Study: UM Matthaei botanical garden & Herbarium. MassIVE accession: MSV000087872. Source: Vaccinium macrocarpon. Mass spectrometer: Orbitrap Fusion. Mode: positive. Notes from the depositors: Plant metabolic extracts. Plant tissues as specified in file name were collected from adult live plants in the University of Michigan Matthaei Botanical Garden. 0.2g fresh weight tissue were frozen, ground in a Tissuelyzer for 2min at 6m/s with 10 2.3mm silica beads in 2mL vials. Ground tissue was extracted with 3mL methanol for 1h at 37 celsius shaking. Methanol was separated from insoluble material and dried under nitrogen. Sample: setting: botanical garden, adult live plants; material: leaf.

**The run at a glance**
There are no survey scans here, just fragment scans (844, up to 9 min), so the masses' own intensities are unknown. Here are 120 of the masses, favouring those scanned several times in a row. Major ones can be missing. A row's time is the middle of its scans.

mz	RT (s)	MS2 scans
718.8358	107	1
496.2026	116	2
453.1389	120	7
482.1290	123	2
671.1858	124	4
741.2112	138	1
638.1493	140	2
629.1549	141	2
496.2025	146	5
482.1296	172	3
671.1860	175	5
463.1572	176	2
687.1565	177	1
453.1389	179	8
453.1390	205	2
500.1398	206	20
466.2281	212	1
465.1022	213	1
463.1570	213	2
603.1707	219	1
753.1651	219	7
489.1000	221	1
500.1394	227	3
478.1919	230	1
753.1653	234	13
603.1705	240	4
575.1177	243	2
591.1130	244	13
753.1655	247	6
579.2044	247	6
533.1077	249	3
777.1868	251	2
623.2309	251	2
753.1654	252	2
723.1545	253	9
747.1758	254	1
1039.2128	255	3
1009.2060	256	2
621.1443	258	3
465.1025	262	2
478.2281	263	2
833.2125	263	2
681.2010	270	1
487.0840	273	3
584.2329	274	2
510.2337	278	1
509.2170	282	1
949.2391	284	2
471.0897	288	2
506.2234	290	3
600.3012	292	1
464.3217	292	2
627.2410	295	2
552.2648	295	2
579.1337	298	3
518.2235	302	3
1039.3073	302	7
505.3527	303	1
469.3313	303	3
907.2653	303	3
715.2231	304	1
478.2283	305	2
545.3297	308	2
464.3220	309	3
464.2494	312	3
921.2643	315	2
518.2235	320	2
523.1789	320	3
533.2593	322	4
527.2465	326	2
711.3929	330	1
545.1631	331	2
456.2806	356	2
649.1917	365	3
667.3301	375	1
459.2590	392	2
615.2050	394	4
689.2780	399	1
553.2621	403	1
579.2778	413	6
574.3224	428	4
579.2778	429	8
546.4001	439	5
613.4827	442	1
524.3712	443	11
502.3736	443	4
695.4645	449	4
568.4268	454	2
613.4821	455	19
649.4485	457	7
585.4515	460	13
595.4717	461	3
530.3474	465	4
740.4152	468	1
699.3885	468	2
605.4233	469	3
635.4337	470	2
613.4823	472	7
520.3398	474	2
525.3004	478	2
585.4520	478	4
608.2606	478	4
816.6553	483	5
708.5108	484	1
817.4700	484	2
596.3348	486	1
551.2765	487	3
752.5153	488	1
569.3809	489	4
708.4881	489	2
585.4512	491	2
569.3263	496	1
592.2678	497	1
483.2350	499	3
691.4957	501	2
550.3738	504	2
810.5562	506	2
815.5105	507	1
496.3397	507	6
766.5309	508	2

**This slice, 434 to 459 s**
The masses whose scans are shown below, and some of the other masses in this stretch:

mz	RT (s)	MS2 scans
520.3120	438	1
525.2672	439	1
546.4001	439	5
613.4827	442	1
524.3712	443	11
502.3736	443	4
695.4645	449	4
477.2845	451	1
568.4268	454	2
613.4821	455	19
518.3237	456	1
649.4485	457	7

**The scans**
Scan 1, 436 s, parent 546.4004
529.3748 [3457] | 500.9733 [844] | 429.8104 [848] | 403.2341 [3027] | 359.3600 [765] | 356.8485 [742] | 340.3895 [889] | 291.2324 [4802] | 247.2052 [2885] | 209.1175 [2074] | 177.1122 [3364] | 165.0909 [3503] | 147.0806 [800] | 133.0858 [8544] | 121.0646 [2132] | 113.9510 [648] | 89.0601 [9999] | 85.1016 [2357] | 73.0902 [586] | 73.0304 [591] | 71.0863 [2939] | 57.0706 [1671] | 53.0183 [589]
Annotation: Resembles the [M+NH4]+ spectrum of Nonoxynol-9 (CCCCCCCCCc1ccc(OCCOCCOCCOCCOCCOCCOCCOCCOCCO)cc1, m/z 634.4525); the precursor differs by -C4H8O2. (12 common, 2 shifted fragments) That gives C29H52O8 ([M+NH4]+). The scaffold is a hypothesis.
Fragment ions: m/z 57.0706 C4H9+; m/z 71.0863 C5H11+; m/z 85.1016 C6H13+; m/z 121.0646 C8H9O+; m/z 147.0806 C10H11O+; m/z 165.0909 C10H13O2+; m/z 209.1175 C12H17O3+; m/z 247.2052 C17H27O+; m/z 291.2324 C19H31O2+; m/z 403.2341 C20H35O8+ loss of C9H21N; m/z 529.3748 C29H53O8+ loss of NH3

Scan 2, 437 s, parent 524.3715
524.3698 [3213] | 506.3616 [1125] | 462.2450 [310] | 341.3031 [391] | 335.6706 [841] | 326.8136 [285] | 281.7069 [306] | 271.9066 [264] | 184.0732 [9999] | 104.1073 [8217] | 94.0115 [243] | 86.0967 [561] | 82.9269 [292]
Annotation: [M+H]+ of LPC 18:0, C26H54NO7P (rule-based lipid annotation). Branching and the place of the chain on the backbone are not determined.
Fragment ions: m/z 86.0967 C5H12N+; m/z 104.1073 C5H14NO+; m/z 184.0732 C5H15NO4P+; m/z 506.3616 C26H53NO6P+ loss of H2O; m/z 524.3698 C26H55NO7P+ precursor

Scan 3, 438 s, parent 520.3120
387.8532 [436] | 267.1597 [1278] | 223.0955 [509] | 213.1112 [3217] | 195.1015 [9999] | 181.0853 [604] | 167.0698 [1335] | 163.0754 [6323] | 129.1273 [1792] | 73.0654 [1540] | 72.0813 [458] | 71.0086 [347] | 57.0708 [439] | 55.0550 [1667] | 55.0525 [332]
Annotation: Small ions: 73.0654 C4H9O+, 55.0550 C4H7+.

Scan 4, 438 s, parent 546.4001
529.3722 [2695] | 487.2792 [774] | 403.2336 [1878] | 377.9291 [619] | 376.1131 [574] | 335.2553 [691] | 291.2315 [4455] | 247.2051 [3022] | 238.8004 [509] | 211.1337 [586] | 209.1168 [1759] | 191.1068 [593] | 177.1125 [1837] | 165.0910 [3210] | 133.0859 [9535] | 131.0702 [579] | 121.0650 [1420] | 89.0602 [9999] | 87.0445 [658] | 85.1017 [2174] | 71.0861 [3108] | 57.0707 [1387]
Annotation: Level 3: related to the [M+NH4]+ ion of Nonoxynol-9, CCCCCCCCCc1ccc(OCCOCCOCCOCCOCCOCCOCCOCCOCCO)cc1, with -C4H8O2 (-88.0524 Da). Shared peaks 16, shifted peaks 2. So [M+NH4]+ of C29H52O8. The scaffold is a hypothesis.
Fragment ions: m/z 57.0707 C4H9+; m/z 71.0861 C5H11+; m/z 85.1017 C6H13+; m/z 87.0445 C4H7O2+; m/z 121.0650 C8H9O+; m/z 131.0702 C6H11O3+; m/z 165.0910 C10H13O2+; m/z 191.1068 C12H15O2+; m/z 209.1168 C12H17O3+; m/z 211.1337 C12H19O3+; m/z 247.2051 C17H27O+; m/z 291.2315 C19H31O2+; m/z 403.2336 C20H35O8+ loss of C9H21N; m/z 529.3722 C29H53O8+ loss of NH3

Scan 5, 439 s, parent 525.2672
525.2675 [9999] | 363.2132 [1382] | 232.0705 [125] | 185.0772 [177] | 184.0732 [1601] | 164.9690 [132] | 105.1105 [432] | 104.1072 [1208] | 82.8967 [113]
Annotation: Neutral losses: C6H10O5 to 363.2132. Small ions: 104.1072 C5H14NO+. Possible markers: 104.1072 (choline).

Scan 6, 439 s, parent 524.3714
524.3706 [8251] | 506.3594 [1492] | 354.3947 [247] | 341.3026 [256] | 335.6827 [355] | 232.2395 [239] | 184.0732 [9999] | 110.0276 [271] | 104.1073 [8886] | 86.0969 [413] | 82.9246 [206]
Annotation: [M+H]+ of LPC 18:0, C26H54NO7P (rule-based lipid annotation).
Fragment ions: m/z 86.0969 C5H12N+; m/z 104.1073 C5H14NO+; m/z 184.0732 C5H15NO4P+; m/z 506.3594 C26H53NO6P+ loss of H2O; m/z 524.3706 C26H55NO7P+ precursor

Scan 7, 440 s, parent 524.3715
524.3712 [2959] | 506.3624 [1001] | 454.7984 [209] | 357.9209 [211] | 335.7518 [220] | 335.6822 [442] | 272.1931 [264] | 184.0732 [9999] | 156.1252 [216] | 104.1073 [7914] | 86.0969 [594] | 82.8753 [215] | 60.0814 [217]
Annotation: Fragments are those of a lysophosphatidylcholine. Mass fits LPC 18:0, C26H54NO7P, as [M+H]+.
Fragment ions: m/z 86.0969 C5H12N+; m/z 104.1073 C5H14NO+; m/z 184.0732 C5H15NO4P+; m/z 506.3624 C26H53NO6P+ loss of H2O; m/z 524.3712 C26H55NO7P+ precursor

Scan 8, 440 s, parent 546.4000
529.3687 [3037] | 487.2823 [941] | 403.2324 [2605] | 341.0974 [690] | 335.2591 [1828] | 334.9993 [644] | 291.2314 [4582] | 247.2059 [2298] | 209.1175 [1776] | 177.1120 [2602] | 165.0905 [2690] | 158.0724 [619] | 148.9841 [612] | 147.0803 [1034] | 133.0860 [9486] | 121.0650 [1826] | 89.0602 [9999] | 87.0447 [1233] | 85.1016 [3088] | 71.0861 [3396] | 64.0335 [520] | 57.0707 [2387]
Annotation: Level 3: related to the [M+NH4]+ ion of Nonoxynol-9, CCCCCCCCCc1ccc(OCCOCCOCCOCCOCCOCCOCCOCCOCCO)cc1, with -C4H8O2 (-88.0524 Da). 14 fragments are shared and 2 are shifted. So [M+NH4]+ of C29H52O8. The link is tentative.
Fragment ions: m/z 57.0707 C4H9+; m/z 71.0861 C5H11+; m/z 85.1016 C6H13+; m/z 87.0447 C4H7O2+; m/z 121.0650 C8H9O+; m/z 147.0803 C10H11O+; m/z 165.0905 C10H13O2+; m/z 209.1175 C12H17O3+; m/z 247.2059 C17H27O+; m/z 291.2314 C19H31O2+; m/z 403.2324 C20H35O8+ loss of C9H21N

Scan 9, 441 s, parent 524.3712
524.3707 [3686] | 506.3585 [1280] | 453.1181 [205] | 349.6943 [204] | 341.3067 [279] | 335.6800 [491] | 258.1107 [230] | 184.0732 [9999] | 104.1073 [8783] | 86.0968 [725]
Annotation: Fragments are those of a lysophosphatidylcholine. Mass fits LPC 18:0, C26H54NO7P, as [M+H]+.
Fragment ions: m/z 86.0968 C5H12N+; m/z 104.1073 C5H14NO+; m/z 184.0732 C5H15NO4P+; m/z 506.3585 C26H53NO6P+ loss of H2O; m/z 524.3707 C26H55NO7P+ precursor

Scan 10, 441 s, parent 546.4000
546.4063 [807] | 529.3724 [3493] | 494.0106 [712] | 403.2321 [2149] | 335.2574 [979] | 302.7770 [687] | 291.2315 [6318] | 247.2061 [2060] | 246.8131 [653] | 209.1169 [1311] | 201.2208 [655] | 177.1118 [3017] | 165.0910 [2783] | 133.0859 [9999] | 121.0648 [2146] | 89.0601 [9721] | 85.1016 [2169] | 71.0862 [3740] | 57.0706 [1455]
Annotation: Tentatively CCCCCCCCCc1ccc(OCCOCCOCCOCCOCCOCCOCCO)cc1 (C29H52O8, [M+NH4]+). Estimated probability 0.55. Class: Phenol ethers.
Structure candidates for C29H52O8 [M+NH4]+, most likely first: 55% CCCCCCCCCc1ccc(OCCOCCOCCOCCOCCOCCOCCO)cc1; 9% CCCCCCC(C)(C)c1ccc(OCCOCCOCCOCCOCCOCCOCCO)cc1; 4% CCC(C)CCC(CC)c1ccc(OCCOCCOCCOCCOCCOCCOCCO)cc1; 32% something else
Fragment ions: m/z 57.0706 C4H9+; m/z 71.0862 C5H11+; m/z 85.1016 C6H13+; m/z 121.0648 C8H9O+; m/z 165.0910 C10H13O2+; m/z 201.2208 C13H29O+; m/z 209.1169 C12H17O3+; m/z 247.2061 C17H27O+; m/z 291.2315 C19H31O2+; m/z 403.2321 C20H35O8+ loss of C9H21N; m/z 529.3724 C29H53O8+ loss of NH3; m/z 546.4063 C29H56NO8+ precursor

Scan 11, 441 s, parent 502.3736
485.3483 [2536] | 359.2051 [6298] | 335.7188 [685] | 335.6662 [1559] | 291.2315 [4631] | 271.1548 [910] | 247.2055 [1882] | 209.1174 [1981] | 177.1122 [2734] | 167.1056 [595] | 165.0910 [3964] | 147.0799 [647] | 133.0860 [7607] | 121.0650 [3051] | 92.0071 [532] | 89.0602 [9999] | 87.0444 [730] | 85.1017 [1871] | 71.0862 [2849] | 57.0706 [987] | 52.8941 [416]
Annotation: Likely formula C27H48O7 ([M+NH4]+, ion C27H52NO7+). Estimated probability 0.98.
Structure candidates for C27H48O7 [M+NH4]+, most likely first: 21% CCCCCCC(C)(C)c1ccc(OCCOCCOCCOCCOCCOCCO)cc1; 14% CCCCCCCCCc1ccc(OCCOCCOCCOCCOCCOCCO)cc1; 65% something else
Fragment ions: m/z 57.0706 C4H9+; m/z 71.0862 C5H11+; m/z 85.1017 C6H13+; m/z 87.0444 C4H7O2+; m/z 121.0650 C8H9O+; m/z 147.0799 C10H11O+; m/z 165.0910 C10H13O2+; m/z 209.1174 C12H17O3+; m/z 247.2055 C17H27O+; m/z 271.1548 C14H23O5+; m/z 359.2051 C18H31O7+ loss of C9H21N; m/z 485.3483 C27H49O7+ loss of NH3

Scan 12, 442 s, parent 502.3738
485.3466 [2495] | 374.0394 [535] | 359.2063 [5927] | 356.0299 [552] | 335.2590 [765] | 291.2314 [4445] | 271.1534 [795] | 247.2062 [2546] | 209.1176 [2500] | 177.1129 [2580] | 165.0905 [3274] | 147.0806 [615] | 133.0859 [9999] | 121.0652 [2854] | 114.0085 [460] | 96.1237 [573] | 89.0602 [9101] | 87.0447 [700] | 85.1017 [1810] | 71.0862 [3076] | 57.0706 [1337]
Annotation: Likely formula C27H48O7 ([M+NH4]+, ion C27H52NO7+). Estimated probability 0.98.
Structure candidates for C27H48O7 [M+NH4]+, most likely first: 21% CCCCCCC(C)(C)c1ccc(OCCOCCOCCOCCOCCOCCO)cc1; 14% CCCCCCCCCc1ccc(OCCOCCOCCOCCOCCOCCO)cc1; 65% something else
Fragment ions: m/z 57.0706 C4H9+; m/z 71.0862 C5H11+; m/z 85.1017 C6H13+; m/z 87.0447 C4H7O2+; m/z 121.0652 C8H9O+; m/z 147.0806 C10H11O+; m/z 165.0905 C10H13O2+; m/z 209.1176 C12H17O3+; m/z 247.2062 C17H27O+; m/z 271.1534 C14H23O5+; m/z 359.2063 C18H31O7+ loss of C9H21N; m/z 485.3466 C27H49O7+ loss of NH3

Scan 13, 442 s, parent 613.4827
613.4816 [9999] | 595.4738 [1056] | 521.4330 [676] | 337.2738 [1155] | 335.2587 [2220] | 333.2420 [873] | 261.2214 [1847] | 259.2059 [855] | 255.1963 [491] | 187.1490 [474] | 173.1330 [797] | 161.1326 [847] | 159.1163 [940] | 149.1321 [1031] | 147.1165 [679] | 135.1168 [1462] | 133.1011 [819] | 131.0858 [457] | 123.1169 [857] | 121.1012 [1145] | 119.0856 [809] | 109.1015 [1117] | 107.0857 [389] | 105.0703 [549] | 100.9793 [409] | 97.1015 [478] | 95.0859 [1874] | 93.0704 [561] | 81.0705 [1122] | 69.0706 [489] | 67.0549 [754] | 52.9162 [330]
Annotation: Likely formula C39H64O5 ([M+H]+, ion C39H65O5+). Estimated probability 0.95.
Fragment ions: m/z 67.0549 C5H7+; m/z 69.0706 C5H9+; m/z 81.0705 C6H9+; m/z 93.0704 C7H9+; m/z 95.0859 C7H11+; m/z 97.1015 C7H13+; m/z 105.0703 C8H9+; m/z 107.0857 C8H11+; m/z 109.1015 C8H13+; m/z 119.0856 C9H11+; m/z 121.1012 C9H13+; m/z 123.1169 C9H15+; m/z 131.0858 C10H11+; m/z 133.1011 C10H13+; m/z 135.1168 C10H15+; m/z 147.1165 C11H15+; m/z 149.1321 C11H17+; m/z 159.1163 C12H15+; m/z 161.1326 C12H17+; m/z 173.1330 C13H17+; m/z 187.1490 C14H19+; m/z 255.1963 C15H27O3+; m/z 259.2059 C18H27O+; m/z 261.2214 C18H29O+; m/z 333.2420 C21H33O3+; m/z 335.2587 C21H35O3+; m/z 337.2738 C21H37O3+; m/z 595.4738 C39H63O4+ loss of H2O; m/z 613.4816 C39H65O5+ precursor

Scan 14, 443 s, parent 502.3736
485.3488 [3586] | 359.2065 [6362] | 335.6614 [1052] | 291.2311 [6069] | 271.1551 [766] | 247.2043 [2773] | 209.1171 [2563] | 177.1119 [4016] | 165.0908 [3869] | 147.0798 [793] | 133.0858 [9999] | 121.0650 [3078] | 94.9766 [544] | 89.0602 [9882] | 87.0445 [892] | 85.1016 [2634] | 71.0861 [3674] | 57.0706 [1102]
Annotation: Likely formula C27H48O7 ([M+NH4]+, ion C27H52NO7+). Estimated probability 0.98.
Structure candidates for C27H48O7 [M+NH4]+, most likely first: 21% CCCCCCC(C)(C)c1ccc(OCCOCCOCCOCCOCCOCCO)cc1; 14% CCCCCCCCCc1ccc(OCCOCCOCCOCCOCCOCCO)cc1; 65% something else
Fragment ions: m/z 57.0706 C4H9+; m/z 71.0861 C5H11+; m/z 85.1016 C6H13+; m/z 87.0445 C4H7O2+; m/z 121.0650 C8H9O+; m/z 147.0798 C10H11O+; m/z 165.0908 C10H13O2+; m/z 209.1171 C12H17O3+; m/z 271.1551 C14H23O5+; m/z 359.2065 C18H31O7+ loss of C9H21N; m/z 485.3488 C27H49O7+ loss of NH3

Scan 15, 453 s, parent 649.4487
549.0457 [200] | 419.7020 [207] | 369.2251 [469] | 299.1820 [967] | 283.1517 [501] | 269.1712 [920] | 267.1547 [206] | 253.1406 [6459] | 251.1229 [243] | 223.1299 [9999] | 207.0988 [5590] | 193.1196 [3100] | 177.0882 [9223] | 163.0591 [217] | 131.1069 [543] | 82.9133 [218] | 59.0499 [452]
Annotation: Tentative composition C32H66NaO11+. Another ion of the same compound would help confirm this. Estimated probability 0.59.
Fragment ions: m/z 59.0499 C3H7O+; m/z 131.1069 C7H15O2+; m/z 269.1712 C13H26NaO4+; m/z 299.1820 C14H28NaO5+

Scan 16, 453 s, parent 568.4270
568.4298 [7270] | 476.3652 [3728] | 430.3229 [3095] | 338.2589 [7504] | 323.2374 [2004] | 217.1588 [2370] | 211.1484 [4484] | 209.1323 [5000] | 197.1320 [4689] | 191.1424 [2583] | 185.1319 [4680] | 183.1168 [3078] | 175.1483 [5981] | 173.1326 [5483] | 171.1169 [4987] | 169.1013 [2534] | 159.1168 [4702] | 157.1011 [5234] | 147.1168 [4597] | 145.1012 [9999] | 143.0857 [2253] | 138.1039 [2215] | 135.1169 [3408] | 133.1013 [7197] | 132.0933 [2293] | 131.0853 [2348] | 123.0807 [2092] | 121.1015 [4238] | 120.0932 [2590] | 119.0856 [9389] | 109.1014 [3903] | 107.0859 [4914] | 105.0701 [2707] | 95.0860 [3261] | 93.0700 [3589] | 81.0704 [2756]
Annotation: Candidate ion formulas, none certain: C38H54N3O+ 0.08. Small ions: 173.1326 C13H17+, 171.1169 C13H15+, 169.1013 C13H13+, 159.1168 C12H15+, 157.1011 C12H13+, 147.1168 C11H15+, 145.1012 C11H13+, 143.0857 C11H11+, 135.1169 C10H15+, 133.1013 C10H13+, 131.0853 C10H11+, 123.0807 C8H11O+, 121.1015 C9H13+, 119.0856 C9H11+, 109.1014 C8H13+, 107.0859 C8H11+, 105.0701 C8H9+, 95.0860 C7H11+, 93.0700 C7H9+, 81.0704 C6H9+.

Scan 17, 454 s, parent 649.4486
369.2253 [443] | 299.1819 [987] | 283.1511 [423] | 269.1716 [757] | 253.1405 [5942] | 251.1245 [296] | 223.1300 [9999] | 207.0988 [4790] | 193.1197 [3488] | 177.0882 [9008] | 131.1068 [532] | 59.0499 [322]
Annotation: Tentative composition C32H66NaO11+. Another ion of the same compound would help confirm this. Estimated probability 0.59.
Fragment ions: m/z 131.1068 C7H15O2+; m/z 269.1716 C13H26NaO4+; m/z 299.1819 C14H28NaO5+

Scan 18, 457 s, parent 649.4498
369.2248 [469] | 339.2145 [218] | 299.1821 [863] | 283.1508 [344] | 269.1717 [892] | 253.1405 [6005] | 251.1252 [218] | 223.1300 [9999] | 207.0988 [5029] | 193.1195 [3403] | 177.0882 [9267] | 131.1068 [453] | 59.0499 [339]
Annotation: Likely formula C32H66O11 ([M+Na]+, ion C32H66NaO11+). Another ion of the same compound would help confirm this. Estimated probability 0.78.
Fragment ions: m/z 131.1068 C7H15O2+; m/z 269.1717 C13H26NaO4+; m/z 299.1821 C14H28NaO5+

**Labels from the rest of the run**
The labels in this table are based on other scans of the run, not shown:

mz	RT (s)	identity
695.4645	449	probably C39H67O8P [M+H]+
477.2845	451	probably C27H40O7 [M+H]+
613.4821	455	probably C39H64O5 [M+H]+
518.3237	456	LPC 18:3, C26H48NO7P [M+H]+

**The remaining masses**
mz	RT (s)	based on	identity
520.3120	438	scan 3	not assigned
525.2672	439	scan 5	not assigned
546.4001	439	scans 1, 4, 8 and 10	tentatively CCCCCCCCCc1ccc(OCCOCCOCCOCCOCCOCCOCCO)cc1, C29H52O8 [M+NH4]+, usually a lab contaminant
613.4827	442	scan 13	probably C39H64O5 [M+H]+
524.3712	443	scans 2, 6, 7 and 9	LPC 18:0, C26H54NO7P [M+H]+
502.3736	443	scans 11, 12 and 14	probably C27H48O7 [M+NH4]+
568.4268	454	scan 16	not assigned
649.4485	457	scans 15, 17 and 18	probably C32H66O11 [M+Na]+